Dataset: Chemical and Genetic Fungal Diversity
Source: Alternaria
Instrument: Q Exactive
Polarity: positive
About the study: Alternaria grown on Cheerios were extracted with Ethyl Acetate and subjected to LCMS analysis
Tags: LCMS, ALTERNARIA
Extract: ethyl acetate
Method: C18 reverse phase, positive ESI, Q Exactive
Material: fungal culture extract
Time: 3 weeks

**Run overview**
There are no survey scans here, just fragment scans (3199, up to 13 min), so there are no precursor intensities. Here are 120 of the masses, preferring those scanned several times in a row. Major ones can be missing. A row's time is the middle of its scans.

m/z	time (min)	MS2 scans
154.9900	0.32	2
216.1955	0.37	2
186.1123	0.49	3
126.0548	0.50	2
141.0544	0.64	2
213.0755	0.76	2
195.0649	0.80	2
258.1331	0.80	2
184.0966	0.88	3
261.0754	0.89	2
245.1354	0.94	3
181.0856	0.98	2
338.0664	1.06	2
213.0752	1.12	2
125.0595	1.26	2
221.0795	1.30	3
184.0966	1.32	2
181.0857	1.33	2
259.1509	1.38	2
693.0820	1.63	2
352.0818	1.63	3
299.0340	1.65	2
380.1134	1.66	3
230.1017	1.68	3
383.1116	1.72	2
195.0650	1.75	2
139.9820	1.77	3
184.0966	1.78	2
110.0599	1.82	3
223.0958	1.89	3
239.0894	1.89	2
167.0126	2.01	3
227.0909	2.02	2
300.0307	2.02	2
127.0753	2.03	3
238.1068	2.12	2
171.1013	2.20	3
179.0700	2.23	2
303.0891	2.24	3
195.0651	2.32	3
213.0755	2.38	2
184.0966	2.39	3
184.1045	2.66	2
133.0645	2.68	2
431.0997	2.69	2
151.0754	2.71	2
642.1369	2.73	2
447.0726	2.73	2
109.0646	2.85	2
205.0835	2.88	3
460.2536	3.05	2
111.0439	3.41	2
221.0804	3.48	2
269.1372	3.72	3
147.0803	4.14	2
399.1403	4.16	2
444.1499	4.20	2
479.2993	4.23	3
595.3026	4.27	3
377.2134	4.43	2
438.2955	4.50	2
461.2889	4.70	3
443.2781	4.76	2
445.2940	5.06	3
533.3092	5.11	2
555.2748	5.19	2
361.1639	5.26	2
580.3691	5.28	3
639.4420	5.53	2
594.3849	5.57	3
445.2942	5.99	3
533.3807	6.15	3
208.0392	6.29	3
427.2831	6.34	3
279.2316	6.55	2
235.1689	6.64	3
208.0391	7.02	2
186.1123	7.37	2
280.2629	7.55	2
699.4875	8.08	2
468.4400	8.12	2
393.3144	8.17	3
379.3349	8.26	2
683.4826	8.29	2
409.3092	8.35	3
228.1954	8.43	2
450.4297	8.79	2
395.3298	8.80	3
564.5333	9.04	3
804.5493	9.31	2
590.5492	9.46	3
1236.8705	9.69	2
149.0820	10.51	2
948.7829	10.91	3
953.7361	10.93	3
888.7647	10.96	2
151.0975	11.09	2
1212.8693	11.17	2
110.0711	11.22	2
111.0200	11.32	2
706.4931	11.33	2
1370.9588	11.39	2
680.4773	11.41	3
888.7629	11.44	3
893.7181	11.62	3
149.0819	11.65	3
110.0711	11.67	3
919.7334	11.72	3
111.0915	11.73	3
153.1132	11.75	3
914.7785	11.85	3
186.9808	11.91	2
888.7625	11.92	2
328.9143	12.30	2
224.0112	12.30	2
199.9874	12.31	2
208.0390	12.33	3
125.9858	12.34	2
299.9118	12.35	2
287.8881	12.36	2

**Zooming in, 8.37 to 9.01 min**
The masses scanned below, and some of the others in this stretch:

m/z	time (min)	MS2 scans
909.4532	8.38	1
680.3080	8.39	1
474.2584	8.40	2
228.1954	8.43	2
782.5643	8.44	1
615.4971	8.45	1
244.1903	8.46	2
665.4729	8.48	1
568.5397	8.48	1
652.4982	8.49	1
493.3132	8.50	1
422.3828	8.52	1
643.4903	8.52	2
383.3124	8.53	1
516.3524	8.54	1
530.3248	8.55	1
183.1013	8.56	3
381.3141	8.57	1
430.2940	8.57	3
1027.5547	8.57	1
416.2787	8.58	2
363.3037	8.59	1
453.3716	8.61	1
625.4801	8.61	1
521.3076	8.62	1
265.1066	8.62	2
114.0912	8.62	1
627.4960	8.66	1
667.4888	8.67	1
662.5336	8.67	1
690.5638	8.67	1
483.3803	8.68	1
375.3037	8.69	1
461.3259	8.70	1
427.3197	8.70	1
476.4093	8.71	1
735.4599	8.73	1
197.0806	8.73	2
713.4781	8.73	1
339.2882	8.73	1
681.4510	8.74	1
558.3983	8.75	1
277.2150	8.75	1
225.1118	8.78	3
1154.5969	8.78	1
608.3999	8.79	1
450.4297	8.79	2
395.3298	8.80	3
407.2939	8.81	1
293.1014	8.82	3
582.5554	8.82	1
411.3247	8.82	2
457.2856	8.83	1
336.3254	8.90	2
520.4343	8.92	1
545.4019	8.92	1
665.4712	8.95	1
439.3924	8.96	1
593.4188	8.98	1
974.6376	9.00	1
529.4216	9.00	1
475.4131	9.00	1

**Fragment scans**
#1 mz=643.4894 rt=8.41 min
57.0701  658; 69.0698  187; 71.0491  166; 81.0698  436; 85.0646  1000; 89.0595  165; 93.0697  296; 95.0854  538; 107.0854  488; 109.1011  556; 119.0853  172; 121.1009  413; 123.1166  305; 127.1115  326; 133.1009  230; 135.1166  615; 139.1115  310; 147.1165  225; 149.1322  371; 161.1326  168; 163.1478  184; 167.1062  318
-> Composition C38H68NaO6+; not identified further. This ion alone may not settle the call.
Peaks:
  m/z 167.1062 C10H15O2+
  m/z 163.1478 C12H19+
  m/z 161.1326 C12H17+
  m/z 149.1322 C11H17+
  m/z 147.1165 C11H15+
  m/z 139.1115 C9H15O+
  m/z 135.1166 C10H15+
  m/z 133.1009 C10H13+
  m/z 127.1115 C8H15O+
  m/z 123.1166 C9H15+
  m/z 121.1009 C9H13+
  m/z 119.0853 C9H11+
  m/z 109.1011 C8H13+
  m/z 107.0854 C8H11+
  m/z 95.0854 C7H11+
  m/z 93.0697 C7H9+
  m/z 85.0646 C5H9O+
  m/z 81.0698 C6H9+
  m/z 71.0491 C4H7O+
  m/z 69.0698 C5H9+
  m/z 57.0701 C4H9+

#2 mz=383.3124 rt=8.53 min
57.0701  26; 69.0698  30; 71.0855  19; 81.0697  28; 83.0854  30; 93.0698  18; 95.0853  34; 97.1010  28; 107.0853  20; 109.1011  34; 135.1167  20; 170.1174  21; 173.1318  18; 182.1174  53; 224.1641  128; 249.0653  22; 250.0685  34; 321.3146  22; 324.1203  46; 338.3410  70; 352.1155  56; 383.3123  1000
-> Best ion formula, uncertain: C21H44NaO4+. This ion alone may not settle the call.

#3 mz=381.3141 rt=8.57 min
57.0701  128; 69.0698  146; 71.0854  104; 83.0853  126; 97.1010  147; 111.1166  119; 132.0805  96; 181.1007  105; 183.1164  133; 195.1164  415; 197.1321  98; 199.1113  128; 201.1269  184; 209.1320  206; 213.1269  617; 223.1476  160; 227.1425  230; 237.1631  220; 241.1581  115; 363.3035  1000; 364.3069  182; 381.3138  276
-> Composition C27H41O+; not identified further.
Peaks:
  m/z 381.3138 precursor
  m/z 363.3035 C27H39+
  m/z 241.1581 C17H21O+
  m/z 237.1631 C18H21+
  m/z 227.1425 C16H19O+
  m/z 223.1476 C17H19+
  m/z 213.1269 C15H17O+
  m/z 209.1320 C16H17+
  m/z 201.1269 C14H17O+
  m/z 199.1113 C14H15O+
  m/z 197.1321 C15H17+
  m/z 195.1164 C15H15+
  m/z 183.1164 C14H15+
  m/z 181.1007 C14H13+
  m/z 111.1166 C8H15+
  m/z 97.1010 C7H13+
  m/z 83.0853 C6H11+
  m/z 71.0854 C5H11+
  m/z 69.0698 C5H9+
  m/z 57.0701 C4H9+

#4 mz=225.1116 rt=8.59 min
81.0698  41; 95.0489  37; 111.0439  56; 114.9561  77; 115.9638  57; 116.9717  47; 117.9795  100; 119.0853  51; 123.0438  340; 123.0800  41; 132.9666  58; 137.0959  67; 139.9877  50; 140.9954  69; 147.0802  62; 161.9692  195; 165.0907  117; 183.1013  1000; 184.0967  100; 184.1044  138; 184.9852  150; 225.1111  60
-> C12H17O4+; most likely C12H16O4 as [M+H]+. No structure assigned.
Peaks:
  m/z 225.1111 precursor
  m/z 183.1013 C10H15O3+
  m/z 165.0907 C10H13O2+
  m/z 147.0802 C10H11O+
  m/z 137.0959 C9H13O+
  m/z 123.0800 C8H11O+
  m/z 123.0438 C7H7O2+
  m/z 119.0853 C9H11+
  m/z 111.0439 C6H7O2+
  m/z 81.0698 C6H9+

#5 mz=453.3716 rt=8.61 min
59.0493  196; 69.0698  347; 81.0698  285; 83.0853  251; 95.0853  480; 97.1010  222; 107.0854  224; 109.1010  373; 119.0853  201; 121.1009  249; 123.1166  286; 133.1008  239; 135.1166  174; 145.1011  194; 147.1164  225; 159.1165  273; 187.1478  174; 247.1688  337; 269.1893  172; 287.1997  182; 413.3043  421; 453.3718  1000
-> Composition C31H49O2+; not identified further. Class: Prenol lipids.
Peaks:
  m/z 453.3718 precursor
  m/z 287.1997 C19H27O2+
  m/z 269.1893 C19H25O+
  m/z 247.1688 C16H23O2+
  m/z 187.1478 C14H19+
  m/z 159.1165 C12H15+
  m/z 147.1164 C11H15+
  m/z 145.1011 C11H13+
  m/z 135.1166 C10H15+
  m/z 133.1008 C10H13+
  m/z 123.1166 C9H15+
  m/z 121.1009 C9H13+
  m/z 119.0853 C9H11+
  m/z 109.1010 C8H13+
  m/z 107.0854 C8H11+
  m/z 97.1010 C7H13+
  m/z 95.0853 C7H11+
  m/z 83.0853 C6H11+
  m/z 81.0698 C6H9+
  m/z 69.0698 C5H9+
  m/z 59.0493 C3H7O+

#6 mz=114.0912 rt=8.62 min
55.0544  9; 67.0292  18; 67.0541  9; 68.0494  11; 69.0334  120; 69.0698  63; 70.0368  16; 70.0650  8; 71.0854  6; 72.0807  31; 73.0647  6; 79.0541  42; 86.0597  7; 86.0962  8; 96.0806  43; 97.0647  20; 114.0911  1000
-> Composition C6H12NO+; not identified further.
Peaks:
  m/z 114.0911 precursor
  m/z 97.0647 C6H9O+
  m/z 96.0806 C6H10N+
  m/z 86.0962 C5H12N+
  m/z 86.0597 C4H8NO+
  m/z 79.0541 C6H7+
  m/z 73.0647 C4H9O+
  m/z 72.0807 C4H10N+
  m/z 71.0854 C5H11+
  m/z 70.0650 C4H8N+
  m/z 69.0698 C5H9+
  m/z 69.0334 C4H5O+
  m/z 68.0494 C4H6N+
  m/z 67.0541 C5H7+
  m/z 55.0544 C4H7+

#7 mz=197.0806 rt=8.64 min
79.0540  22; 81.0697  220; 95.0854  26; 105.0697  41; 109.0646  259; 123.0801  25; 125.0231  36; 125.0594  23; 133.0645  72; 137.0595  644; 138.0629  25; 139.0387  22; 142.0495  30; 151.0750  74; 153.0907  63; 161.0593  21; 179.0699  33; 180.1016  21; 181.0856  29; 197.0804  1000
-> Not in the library, but it fragments like Terrein (CCCC1CC(=O)C(=O)C1=O) offset by +42.0106 = +C2H2O. That gives C10H12O4 ([M+H]+). Reads as an acetyl group added. The scaffold is a hypothesis.
Peaks:
  m/z 197.0804 precursor
  m/z 179.0699 C10H11O3+
  m/z 161.0593 C10H9O2+
  m/z 151.0750 C9H11O2+
  m/z 137.0595 C8H9O2+
  m/z 133.0645 C9H9O+
  m/z 123.0801 C8H11O+
  m/z 109.0646 C7H9O+
  m/z 81.0697 C6H9+
  m/z 79.0540 C6H7+

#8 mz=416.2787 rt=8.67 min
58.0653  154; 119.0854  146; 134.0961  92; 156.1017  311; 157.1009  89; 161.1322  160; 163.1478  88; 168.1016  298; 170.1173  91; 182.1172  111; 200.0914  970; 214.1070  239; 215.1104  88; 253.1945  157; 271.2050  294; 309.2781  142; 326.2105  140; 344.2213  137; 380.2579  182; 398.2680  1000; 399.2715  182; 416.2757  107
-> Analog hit: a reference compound | CCC(C)c1c(O)c(C(=O)C2C3C(C)CC(C)CC3C=CC2C2(C)OC2C)c(O)n1C | [M+H]+ | delta -14.0157 | -CH2. So [M+H]+ of C25H37NO4. Most simply one CH2 fewer (demethylated form or lower homolog), position undetermined. Treat the relationship as a lead only.
Peaks:
  m/z 416.2757 precursor
  m/z 398.2680 C25H36NO3+
  m/z 380.2579 C25H34NO2+
  m/z 344.2213 C21H30NO3+
  m/z 326.2105 C21H28NO2+
  m/z 214.1070 C10H16NO4+
  m/z 200.0914 C9H14NO4+
  m/z 182.1172 C10H16NO2+
  m/z 170.1173 C9H16NO2+
  m/z 168.1016 C9H14NO2+
  m/z 163.1478 C12H19+
  m/z 161.1322 C12H17+
  m/z 157.1009 C12H13+
  m/z 156.1017 C8H14NO2+
  m/z 119.0854 C9H11+

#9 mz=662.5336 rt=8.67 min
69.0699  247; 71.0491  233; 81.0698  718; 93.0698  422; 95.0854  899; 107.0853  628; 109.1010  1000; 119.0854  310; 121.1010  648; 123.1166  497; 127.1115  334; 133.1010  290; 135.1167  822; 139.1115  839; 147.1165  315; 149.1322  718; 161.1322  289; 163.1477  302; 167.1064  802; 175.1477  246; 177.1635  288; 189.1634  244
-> C40H72NO6+; most likely C40H68O6 as [M+NH4]+. No structure assigned.
Peaks:
  m/z 189.1634 C14H21+
  m/z 177.1635 C13H21+
  m/z 175.1477 C13H19+
  m/z 167.1064 C10H15O2+
  m/z 163.1477 C12H19+
  m/z 161.1322 C12H17+
  m/z 149.1322 C11H17+
  m/z 147.1165 C11H15+
  m/z 139.1115 C9H15O+
  m/z 135.1167 C10H15+
  m/z 133.1010 C10H13+
  m/z 127.1115 C8H15O+
  m/z 123.1166 C9H15+
  m/z 121.1010 C9H13+
  m/z 119.0854 C9H11+
  m/z 109.1010 C8H13+
  m/z 107.0853 C8H11+
  m/z 95.0854 C7H11+
  m/z 93.0698 C7H9+
  m/z 81.0698 C6H9+
  m/z 71.0491 C4H7O+
  m/z 69.0699 C5H9+

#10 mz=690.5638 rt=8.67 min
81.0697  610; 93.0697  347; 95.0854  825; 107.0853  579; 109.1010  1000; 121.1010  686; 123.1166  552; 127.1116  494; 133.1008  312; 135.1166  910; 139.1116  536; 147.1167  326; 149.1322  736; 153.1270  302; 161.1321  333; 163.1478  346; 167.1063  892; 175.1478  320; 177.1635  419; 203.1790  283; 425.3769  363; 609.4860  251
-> Formula candidates: C42H76NO6+, score 0.59. The first would be C42H72O6 as [M+NH4]+. Under C42H76NO6+: fragment formulas: 609.4860 C40H65O4+, 425.3769 C30H49O+, 203.1790 C15H23+, 177.1635 C13H21+, 175.1478 C13H19+, 167.1063 C10H15O2+, 163.1478 C12H19+, 161.1321 C12H17+, 153.1270 C10H17O+, 149.1322 C11H17+, 147.1167 C11H15+, 139.1116 C9H15O+, 135.1166 C10H15+, 133.1008 C10H13+, 127.1116 C8H15O+, 123.1166 C9H15+, 121.1010 C9H13+, 109.1010 C8H13+, 107.0853 C8H11+, 95.0854 C7H11+, 93.0697 C7H9+, 81.0697 C6H9+.

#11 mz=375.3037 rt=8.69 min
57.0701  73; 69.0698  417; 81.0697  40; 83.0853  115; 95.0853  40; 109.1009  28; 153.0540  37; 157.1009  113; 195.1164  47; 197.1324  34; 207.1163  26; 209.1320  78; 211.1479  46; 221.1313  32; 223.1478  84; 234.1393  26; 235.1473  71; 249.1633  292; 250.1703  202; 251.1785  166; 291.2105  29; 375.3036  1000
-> Composition C28H39+; not identified further.
Peaks:
  m/z 375.3036 precursor
  m/z 291.2105 C22H27+
  m/z 251.1785 C19H23+
  m/z 250.1703 C19H22+•
  m/z 249.1633 C19H21+
  m/z 235.1473 C18H19+
  m/z 223.1478 C17H19+
  m/z 221.1313 C17H17+
  m/z 211.1479 C16H19+
  m/z 209.1320 C16H17+
  m/z 207.1163 C16H15+
  m/z 197.1324 C15H17+
  m/z 195.1164 C15H15+
  m/z 157.1009 C12H13+
  m/z 109.1009 C8H13+
  m/z 95.0853 C7H11+
  m/z 83.0853 C6H11+
  m/z 81.0697 C6H9+
  m/z 69.0698 C5H9+
  m/z 57.0701 C4H9+

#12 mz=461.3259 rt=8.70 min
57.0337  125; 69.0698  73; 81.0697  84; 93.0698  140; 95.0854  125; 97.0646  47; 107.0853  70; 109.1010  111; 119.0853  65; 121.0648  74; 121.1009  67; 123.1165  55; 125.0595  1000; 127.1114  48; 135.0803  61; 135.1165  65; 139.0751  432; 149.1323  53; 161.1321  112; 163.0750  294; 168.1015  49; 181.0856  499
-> Best ion formula, uncertain: C28H45O5+. This ion alone may not settle the call.
Peaks:
  m/z 181.0856 C10H13O3+
  m/z 163.0750 C10H11O2+
  m/z 161.1321 C12H17+
  m/z 149.1323 C11H17+
  m/z 139.0751 C8H11O2+
  m/z 135.1165 C10H15+
  m/z 135.0803 C9H11O+
  m/z 127.1114 C8H15O+
  m/z 125.0595 C7H9O2+
  m/z 123.1165 C9H15+
  m/z 121.1009 C9H13+
  m/z 121.0648 C8H9O+
  m/z 119.0853 C9H11+
  m/z 109.1010 C8H13+
  m/z 107.0853 C8H11+
  m/z 97.0646 C6H9O+
  m/z 95.0854 C7H11+
  m/z 93.0698 C7H9+
  m/z 81.0697 C6H9+
  m/z 69.0698 C5H9+
  m/z 57.0337 C3H5O+

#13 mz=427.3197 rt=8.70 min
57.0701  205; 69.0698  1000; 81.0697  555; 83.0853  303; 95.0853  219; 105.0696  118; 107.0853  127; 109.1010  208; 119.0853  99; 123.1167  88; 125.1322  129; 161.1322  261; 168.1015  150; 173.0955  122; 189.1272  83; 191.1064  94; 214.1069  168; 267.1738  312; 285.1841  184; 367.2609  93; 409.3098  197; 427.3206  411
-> Composition C28H43O3+; not identified further. Class: Steroids and steroid derivatives.
Structure candidates for C28H42O3 [M+H]+, most likely first:
  5,8-Epidioxyergosta-6,9(11),22-trien-3-ol, CC(C)C(C)C=CC(C)C1CCC2C34C=CC5(CC(O)CCC5(C)C3=CCC12C)OO4, p=16%
  none of these, p=84%
Peaks:
  m/z 427.3206 precursor
  m/z 409.3098 C28H41O2+
  m/z 285.1841 C19H25O2+
  m/z 267.1738 C19H23O+
  m/z 191.1064 C12H15O2+
  m/z 189.1272 C13H17O+
  m/z 173.0955 C12H13O+
  m/z 161.1322 C12H17+
  m/z 125.1322 C9H17+
  m/z 123.1167 C9H15+
  m/z 119.0853 C9H11+
  m/z 109.1010 C8H13+
  m/z 107.0853 C8H11+
  m/z 105.0696 C8H9+
  m/z 95.0853 C7H11+
  m/z 83.0853 C6H11+
  m/z 81.0697 C6H9+
  m/z 69.0698 C5H9+
  m/z 57.0701 C4H9+

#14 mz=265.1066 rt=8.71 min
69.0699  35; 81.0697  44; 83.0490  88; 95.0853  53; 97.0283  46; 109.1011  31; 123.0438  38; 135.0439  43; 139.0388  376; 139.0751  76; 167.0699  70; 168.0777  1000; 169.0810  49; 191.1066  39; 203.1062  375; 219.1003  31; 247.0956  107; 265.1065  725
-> Composition C14H17O5+; not identified further.
Peaks:
  m/z 265.1065 precursor
  m/z 247.0956 C14H15O4+
  m/z 203.1062 C13H15O2+
  m/z 168.0777 C9H12O3+•
  m/z 167.0699 C9H11O3+
  m/z 139.0751 C8H11O2+
  m/z 139.0388 C7H7O3+
  m/z 135.0439 C8H7O2+
  m/z 97.0283 C5H5O2+
  m/z 95.0853 C7H11+
  m/z 83.0490 C5H7O+
  m/z 81.0697 C6H9+

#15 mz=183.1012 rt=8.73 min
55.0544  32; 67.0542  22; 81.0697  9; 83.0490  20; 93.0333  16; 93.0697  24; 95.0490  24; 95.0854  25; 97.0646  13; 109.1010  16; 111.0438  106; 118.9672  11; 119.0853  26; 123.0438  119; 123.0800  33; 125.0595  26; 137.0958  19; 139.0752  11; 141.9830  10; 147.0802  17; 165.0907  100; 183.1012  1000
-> Composition C10H15O3+; not identified further.
Peaks:
  m/z 183.1012 precursor
  m/z 165.0907 C10H13O2+
  m/z 147.0802 C10H11O+
  m/z 139.0752 C8H11O2+
  m/z 137.0958 C9H13O+
  m/z 125.0595 C7H9O2+
  m/z 123.0800 C8H11O+
  m/z 123.0438 C7H7O2+
  m/z 119.0853 C9H11+
  m/z 111.0438 C6H7O2+
  m/z 109.1010 C8H13+
  m/z 97.0646 C6H9O+
  m/z 95.0854 C7H11+
  m/z 95.0490 C6H7O+
  m/z 93.0697 C7H9+
  m/z 93.0333 C6H5O+
  m/z 83.0490 C5H7O+
  m/z 81.0697 C6H9+
  m/z 67.0542 C5H7+
  m/z 55.0544 C4H7+

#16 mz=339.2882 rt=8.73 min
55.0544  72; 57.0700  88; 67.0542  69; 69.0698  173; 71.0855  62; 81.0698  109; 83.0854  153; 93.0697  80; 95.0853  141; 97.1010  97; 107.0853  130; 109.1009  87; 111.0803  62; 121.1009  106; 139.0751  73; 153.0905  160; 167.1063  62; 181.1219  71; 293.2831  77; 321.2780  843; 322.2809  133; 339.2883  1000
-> C21H39O3+; most likely C21H38O3 as [M+H]+. No structure assigned.
Structure candidates for C21H38O3 [M+H]+, most likely first:
  3-[(15S)-15-hydroxyhexadecyl]-4-methyl-2H-furan-5-one, CC1=C(CCCCCCCCCCCCCCC(C)O)COC1=O, p=5%
  Ilanefuranone, CCCCCCCCCCCCCCC1(C)OC(CCO)=CC1=O, p=3%
  3-heptadecyl-2-hydroxy-2H-furan-5-one, CCCCCCCCCCCCCCCCCC1=CC(=O)OC1O, p=3%
  none of these, p=89%
Peaks:
  m/z 339.2883 precursor
  m/z 321.2780 C21H37O2+
  m/z 293.2831 C20H37O+
  m/z 181.1219 C11H17O2+
  m/z 167.1063 C10H15O2+
  m/z 153.0905 C9H13O2+
  m/z 139.0751 C8H11O2+
  m/z 121.1009 C9H13+
  m/z 111.0803 C7H11O+
  m/z 109.1009 C8H13+
  m/z 107.0853 C8H11+
  m/z 97.1010 C7H13+
  m/z 95.0853 C7H11+
  m/z 93.0697 C7H9+
  m/z 83.0854 C6H11+
  m/z 81.0698 C6H9+
  m/z 71.0855 C5H11+
  m/z 69.0698 C5H9+
  m/z 67.0542 C5H7+
  m/z 57.0700 C4H9+
  m/z 55.0544 C4H7+

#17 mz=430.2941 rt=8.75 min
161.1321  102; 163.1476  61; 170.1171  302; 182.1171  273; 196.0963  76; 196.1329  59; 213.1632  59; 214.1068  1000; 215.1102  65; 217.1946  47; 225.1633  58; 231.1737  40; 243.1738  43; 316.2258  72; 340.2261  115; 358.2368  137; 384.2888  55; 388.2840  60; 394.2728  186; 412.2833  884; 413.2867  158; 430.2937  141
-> Level 2: C26H39NO4 | [M+H]+ | C12C(C)CC(C)CC1C=CC(C1(C)OC1C)C2C(=O)c1c(O)c(C(C)CC)n(C)c1O.
Peaks:
  m/z 430.2937 precursor
  m/z 412.2833 C26H38NO3+
  m/z 394.2728 C26H36NO2+
  m/z 388.2840 C24H38NO3+
  m/z 384.2888 C25H38NO2+
  m/z 358.2368 C22H32NO3+ (*C1C=CC2CC(C)CC(C)C2C1C(=O)c1c(O)c(C(C)CC)n(C)c1O)
  m/z 340.2261 C22H30NO2+
  m/z 316.2258 C20H30NO2+
  m/z 243.1738 C17H23O+
  m/z 231.1737 C16H23O+
  m/z 225.1633 C17H21+
  m/z 217.1946 C16H25+
  m/z 214.1068 C10H16NO4+
  m/z 213.1632 C16H21+
  m/z 196.1329 C11H18NO2+
  m/z 196.0963 C10H14NO3+ (*C(=O)c1c(O)c(C(C)CC)n(C)c1O)
  m/z 182.1171 C10H16NO2+
  m/z 170.1171 C9H16NO2+ (*c1c(O)c(C(C)CC)n(C)c1O)
  m/z 163.1476 C12H19+
  m/z 161.1321 C12H17+

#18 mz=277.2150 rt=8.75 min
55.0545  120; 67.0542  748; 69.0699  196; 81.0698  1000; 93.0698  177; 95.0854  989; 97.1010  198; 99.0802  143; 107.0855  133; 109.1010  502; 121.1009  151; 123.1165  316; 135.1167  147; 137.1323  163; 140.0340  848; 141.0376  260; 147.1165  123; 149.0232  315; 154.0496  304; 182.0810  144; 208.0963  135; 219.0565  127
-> Composition C18H29O2+; not identified further. Class: Fatty Acyls.
Peaks:
  m/z 147.1165 C11H15+
  m/z 137.1323 C10H17+
  m/z 135.1167 C10H15+
  m/z 123.1165 C9H15+
  m/z 121.1009 C9H13+
  m/z 109.1010 C8H13+
  m/z 107.0855 C8H11+
  m/z 99.0802 C6H11O+
  m/z 97.1010 C7H13+
  m/z 95.0854 C7H11+
  m/z 93.0698 C7H9+
  m/z 81.0698 C6H9+
  m/z 69.0699 C5H9+
  m/z 67.0542 C5H7+
  m/z 55.0545 C4H7+

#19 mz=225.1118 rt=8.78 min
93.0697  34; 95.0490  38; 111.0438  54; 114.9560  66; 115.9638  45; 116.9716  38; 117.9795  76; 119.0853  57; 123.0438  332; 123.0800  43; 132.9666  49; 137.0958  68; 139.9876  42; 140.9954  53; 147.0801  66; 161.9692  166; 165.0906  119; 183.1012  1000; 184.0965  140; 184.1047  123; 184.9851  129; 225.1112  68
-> C12H17O4+; most likely C12H16O4 as [M+H]+. No structure assigned.
Peaks:
  m/z 225.1112 precursor
  m/z 183.1012 C10H15O3+
  m/z 165.0906 C10H13O2+
  m/z 147.0801 C10H11O+
  m/z 137.0958 C9H13O+
  m/z 123.0800 C8H11O+
  m/z 123.0438 C7H7O2+
  m/z 119.0853 C9H11+
  m/z 111.0438 C6H7O2+

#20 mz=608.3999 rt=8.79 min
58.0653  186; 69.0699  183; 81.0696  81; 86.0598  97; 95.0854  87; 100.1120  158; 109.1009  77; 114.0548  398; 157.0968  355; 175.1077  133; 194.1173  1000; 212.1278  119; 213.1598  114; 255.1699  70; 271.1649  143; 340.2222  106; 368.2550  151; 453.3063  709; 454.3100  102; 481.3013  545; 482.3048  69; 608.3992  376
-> C31H54N5O7+; most likely C31H53N5O7 as [M+H]+. No structure assigned. Class: Peptidomimetics.
Structure candidates for C31H53N5O7 [M+H]+, most likely first:
  CCC(C)C1NC(=O)C2CCCN2C(=O)C(C(C)CC)OC(=O)CCNC(=O)C(C)N(C)C(=O)C(C(C)CC)N(C)C1=O, p=7%
  CCC(C)C1N=C(O)C2CCCN2C(=O)C(CC(C)C)OC(=O)CCN=C(O)C(C)N(C)C(=O)C(C(C)CC)N(C)C1=O, p=6%
  none of these, p=87%
Peaks:
  m/z 608.3992 precursor
  m/z 481.3013 C24H41N4O6+
  m/z 453.3063 C23H41N4O5+
  m/z 340.2222 C17H30N3O4+
  m/z 271.1649 C13H23N2O4+
  m/z 255.1699 C13H23N2O3+
  m/z 213.1598 C11H21N2O2+
  m/z 212.1278 C11H18NO3+
  m/z 194.1173 C11H16NO2+
  m/z 175.1077 C7H15N2O3+
  m/z 157.0968 C7H13N2O2+
  m/z 114.0548 C5H8NO2+
  m/z 109.1009 C8H13+
  m/z 100.1120 C6H14N+
  m/z 95.0854 C7H11+
  m/z 86.0598 C4H8NO+
  m/z 81.0696 C6H9+
  m/z 69.0699 C5H9+
  m/z 58.0653 C3H8N+

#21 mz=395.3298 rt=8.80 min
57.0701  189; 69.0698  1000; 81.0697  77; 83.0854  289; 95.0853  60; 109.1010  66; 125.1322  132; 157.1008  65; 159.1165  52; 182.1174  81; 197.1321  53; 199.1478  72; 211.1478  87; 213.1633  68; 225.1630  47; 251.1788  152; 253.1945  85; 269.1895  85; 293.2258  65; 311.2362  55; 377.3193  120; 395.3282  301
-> C28H43O+; most likely C28H42O as [M+H]+. No structure assigned. Class: Steroids and steroid derivatives.
Structure candidates, most likely first:
  CC(C)C(C)C=CC(C)C1CC=C2C3=C(CCC21C)C1(C)CCC(O)CC1=CC3 as [M+H]+, p=34%
  Cerevisterol, CC(C)C(C)C=CC(C)C1CCC2C3=CC(O)C4(O)CC(O)CCC4(C)C3CCC21C as [M+H-2H2O]+, p=14%
  none of these, p=52%
Peaks:
  m/z 395.3282 precursor
  m/z 377.3193 C28H41+
  m/z 311.2362 C22H31O+
  m/z 293.2258 C22H29+
  m/z 269.1895 C19H25O+
  m/z 253.1945 C19H25+
  m/z 251.1788 C19H23+
  m/z 225.1630 C17H21+
  m/z 213.1633 C16H21+
  m/z 211.1478 C16H19+
  m/z 199.1478 C15H19+
  m/z 197.1321 C15H17+
  m/z 159.1165 C12H15+
  m/z 157.1008 C12H13+
  m/z 125.1322 C9H17+
  m/z 109.1010 C8H13+
  m/z 95.0853 C7H11+
  m/z 83.0854 C6H11+
  m/z 81.0697 C6H9+
  m/z 69.0698 C5H9+
  m/z 57.0701 C4H9+

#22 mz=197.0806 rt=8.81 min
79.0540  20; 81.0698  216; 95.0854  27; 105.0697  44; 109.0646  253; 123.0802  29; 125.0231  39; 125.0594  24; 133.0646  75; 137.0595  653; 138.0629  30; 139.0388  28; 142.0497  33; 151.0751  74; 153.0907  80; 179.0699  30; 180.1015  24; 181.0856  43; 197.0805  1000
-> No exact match. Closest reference: Terrein, CCCC1CC(=O)C(=O)C1=O ([M+H]+ 155.0703), shifted by +42.0106 (+C2H2O). That gives C10H12O4 ([M+H]+). The scaffold is a hypothesis.
Peaks:
  m/z 197.0805 precursor
  m/z 179.0699 C10H11O3+
  m/z 151.0751 C9H11O2+
  m/z 137.0595 C8H9O2+
  m/z 133.0646 C9H9O+
  m/z 123.0802 C8H11O+
  m/z 109.0646 C7H9O+
  m/z 81.0698 C6H9+
  m/z 79.0540 C6H7+

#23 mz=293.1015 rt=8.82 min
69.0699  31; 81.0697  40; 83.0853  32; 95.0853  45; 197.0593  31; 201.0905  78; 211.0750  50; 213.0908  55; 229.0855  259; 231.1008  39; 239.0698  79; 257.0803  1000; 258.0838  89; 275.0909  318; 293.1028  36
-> Formula C15H16O6, ion [M+H]+. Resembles Altenuene (COc1cc(O)c2c(c1)C1=CC(O)C(O)CC1(C)OC2=O) but not peak for peak; possibly an isomer. (Benzopyrans).
Peaks:
  m/z 293.1028 precursor
  m/z 275.0909 C15H15O5+
  m/z 257.0803 C15H13O4+
  m/z 239.0698 C15H11O3+
  m/z 231.1008 C14H15O3+
  m/z 229.0855 C14H13O3+
  m/z 213.0908 C14H13O2+
  m/z 211.0750 C14H11O2+
  m/z 201.0905 C13H13O2+
  m/z 197.0593 C13H9O2+

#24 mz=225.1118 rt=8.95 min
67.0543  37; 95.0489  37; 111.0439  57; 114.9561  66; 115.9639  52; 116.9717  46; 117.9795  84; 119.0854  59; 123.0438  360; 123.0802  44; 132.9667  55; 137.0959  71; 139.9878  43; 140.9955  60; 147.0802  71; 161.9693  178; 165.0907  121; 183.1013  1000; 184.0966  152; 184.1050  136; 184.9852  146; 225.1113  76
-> C12H17O4+; most likely C12H16O4 as [M+H]+. No structure assigned.
Peaks:
  m/z 225.1113 precursor
  m/z 183.1013 C10H15O3+
  m/z 165.0907 C10H13O2+
  m/z 147.0802 C10H11O+
  m/z 137.0959 C9H13O+
  m/z 123.0802 C8H11O+
  m/z 123.0438 C7H7O2+
  m/z 119.0854 C9H11+
  m/z 111.0439 C6H7O2+

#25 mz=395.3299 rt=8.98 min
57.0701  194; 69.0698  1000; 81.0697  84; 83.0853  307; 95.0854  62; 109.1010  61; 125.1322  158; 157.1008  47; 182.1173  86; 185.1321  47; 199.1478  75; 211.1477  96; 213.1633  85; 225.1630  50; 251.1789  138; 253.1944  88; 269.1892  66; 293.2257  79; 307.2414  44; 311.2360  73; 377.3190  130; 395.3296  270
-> Composition C28H43O+; not identified further. Class: Steroids and steroid derivatives.
Peaks:
  m/z 395.3296 precursor
  m/z 377.3190 C28H41+
  m/z 311.2360 C22H31O+
  m/z 307.2414 C23H31+
  m/z 293.2257 C22H29+
  m/z 269.1892 C19H25O+
  m/z 253.1944 C19H25+
  m/z 251.1789 C19H23+
  m/z 225.1630 C17H21+
  m/z 213.1633 C16H21+
  m/z 211.1477 C16H19+
  m/z 199.1478 C15H19+
  m/z 185.1321 C14H17+
  m/z 157.1008 C12H13+
  m/z 125.1322 C9H17+
  m/z 109.1010 C8H13+
  m/z 95.0854 C7H11+
  m/z 83.0853 C6H11+
  m/z 81.0697 C6H9+
  m/z 69.0698 C5H9+
  m/z 57.0701 C4H9+

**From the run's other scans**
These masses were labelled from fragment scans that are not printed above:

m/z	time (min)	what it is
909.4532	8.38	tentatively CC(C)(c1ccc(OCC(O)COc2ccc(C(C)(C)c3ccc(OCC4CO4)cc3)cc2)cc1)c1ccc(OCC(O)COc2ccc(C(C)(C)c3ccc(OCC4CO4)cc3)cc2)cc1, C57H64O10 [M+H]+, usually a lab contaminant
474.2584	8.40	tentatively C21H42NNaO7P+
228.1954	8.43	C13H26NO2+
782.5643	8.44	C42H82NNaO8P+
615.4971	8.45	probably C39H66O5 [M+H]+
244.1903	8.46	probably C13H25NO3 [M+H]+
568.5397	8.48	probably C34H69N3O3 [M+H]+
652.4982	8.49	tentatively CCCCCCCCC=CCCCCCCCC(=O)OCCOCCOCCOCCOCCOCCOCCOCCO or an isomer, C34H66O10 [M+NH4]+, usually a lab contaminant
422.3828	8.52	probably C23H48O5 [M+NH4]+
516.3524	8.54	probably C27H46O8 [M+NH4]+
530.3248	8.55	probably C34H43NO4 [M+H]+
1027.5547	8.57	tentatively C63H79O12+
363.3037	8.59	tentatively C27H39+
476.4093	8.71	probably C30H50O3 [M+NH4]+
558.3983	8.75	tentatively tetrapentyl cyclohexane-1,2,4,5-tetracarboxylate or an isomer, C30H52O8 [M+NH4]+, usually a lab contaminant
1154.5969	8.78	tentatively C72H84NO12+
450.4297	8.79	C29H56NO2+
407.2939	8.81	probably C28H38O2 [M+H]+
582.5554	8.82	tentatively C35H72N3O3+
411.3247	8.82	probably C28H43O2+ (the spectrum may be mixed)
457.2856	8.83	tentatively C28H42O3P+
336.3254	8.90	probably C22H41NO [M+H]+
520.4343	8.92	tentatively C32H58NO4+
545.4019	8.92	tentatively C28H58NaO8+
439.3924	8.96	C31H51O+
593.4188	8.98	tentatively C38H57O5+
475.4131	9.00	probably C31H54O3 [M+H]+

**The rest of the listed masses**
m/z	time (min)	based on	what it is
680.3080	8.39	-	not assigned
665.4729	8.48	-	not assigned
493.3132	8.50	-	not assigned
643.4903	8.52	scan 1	probably C38H68NaO6+
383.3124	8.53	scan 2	tentatively C21H44NaO4+
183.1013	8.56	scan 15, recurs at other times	C10H15O3+ (perhaps background, or a peak's tail)
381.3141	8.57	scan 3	C27H41O+
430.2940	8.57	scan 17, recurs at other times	putatively CCC(C)c1c(O)c(C(=O)C2C3C(C)CC(C)CC3C=CC2C2(C)OC2C)c(O)n1C, C26H39NO4 [M+H]+ (perhaps background, or a peak's tail)
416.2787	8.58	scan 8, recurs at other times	probably C25H37NO4 [M+H]+ (perhaps background, or a peak's tail)
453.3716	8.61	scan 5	C31H49O2+
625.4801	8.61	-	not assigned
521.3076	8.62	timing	probably [M+Na]+ of the molecule that gives 516.3524 (C27H46O8)
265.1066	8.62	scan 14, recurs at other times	C14H17O5+ (perhaps background, or a peak's tail)
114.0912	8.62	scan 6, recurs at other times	C6H12NO+ (perhaps background, or a peak's tail)
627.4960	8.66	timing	probably [M+H-H2O]+ of the molecule that gives 662.5336 (C40H68O6)
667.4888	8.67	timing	probably [M+Na]+ of the molecule that gives 662.5336 (C40H68O6)
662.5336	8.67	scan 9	probably C40H68O6 [M+NH4]+
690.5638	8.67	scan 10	not assigned
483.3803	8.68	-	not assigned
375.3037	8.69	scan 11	C28H39+
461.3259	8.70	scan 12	tentatively C28H45O5+
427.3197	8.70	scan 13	C28H43O3+
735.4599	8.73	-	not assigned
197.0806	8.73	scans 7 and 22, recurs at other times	probably C10H12O4 [M+H]+ (perhaps background, or a peak's tail)
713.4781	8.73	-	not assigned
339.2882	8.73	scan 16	probably C21H38O3 [M+H]+
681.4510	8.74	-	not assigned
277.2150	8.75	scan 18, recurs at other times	C18H29O2+ (perhaps background, or a peak's tail)
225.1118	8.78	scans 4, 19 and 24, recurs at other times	probably C12H16O4 [M+H]+ (perhaps background, or a peak's tail)
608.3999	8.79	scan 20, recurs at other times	probably C31H53N5O7 [M+H]+ (perhaps background, or a peak's tail)
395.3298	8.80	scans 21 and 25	probably C28H42O [M+H]+
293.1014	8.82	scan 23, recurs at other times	tentatively Altenuene or an isomer, C15H16O6 [M+H]+ (perhaps background, or a peak's tail)
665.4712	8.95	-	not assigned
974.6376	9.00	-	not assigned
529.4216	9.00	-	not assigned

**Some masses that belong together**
- At 8.54 min, 2 masses probably come from one molecule, C27H46O8: 516.3524 [M+NH4]+ and 521.3076 [M+Na]+.
- At 8.67 min, 3 masses probably come from one molecule, C40H68O6: 662.5336 [M+NH4]+, 667.4888 [M+Na]+ and 627.4960 [M+H-H2O]+.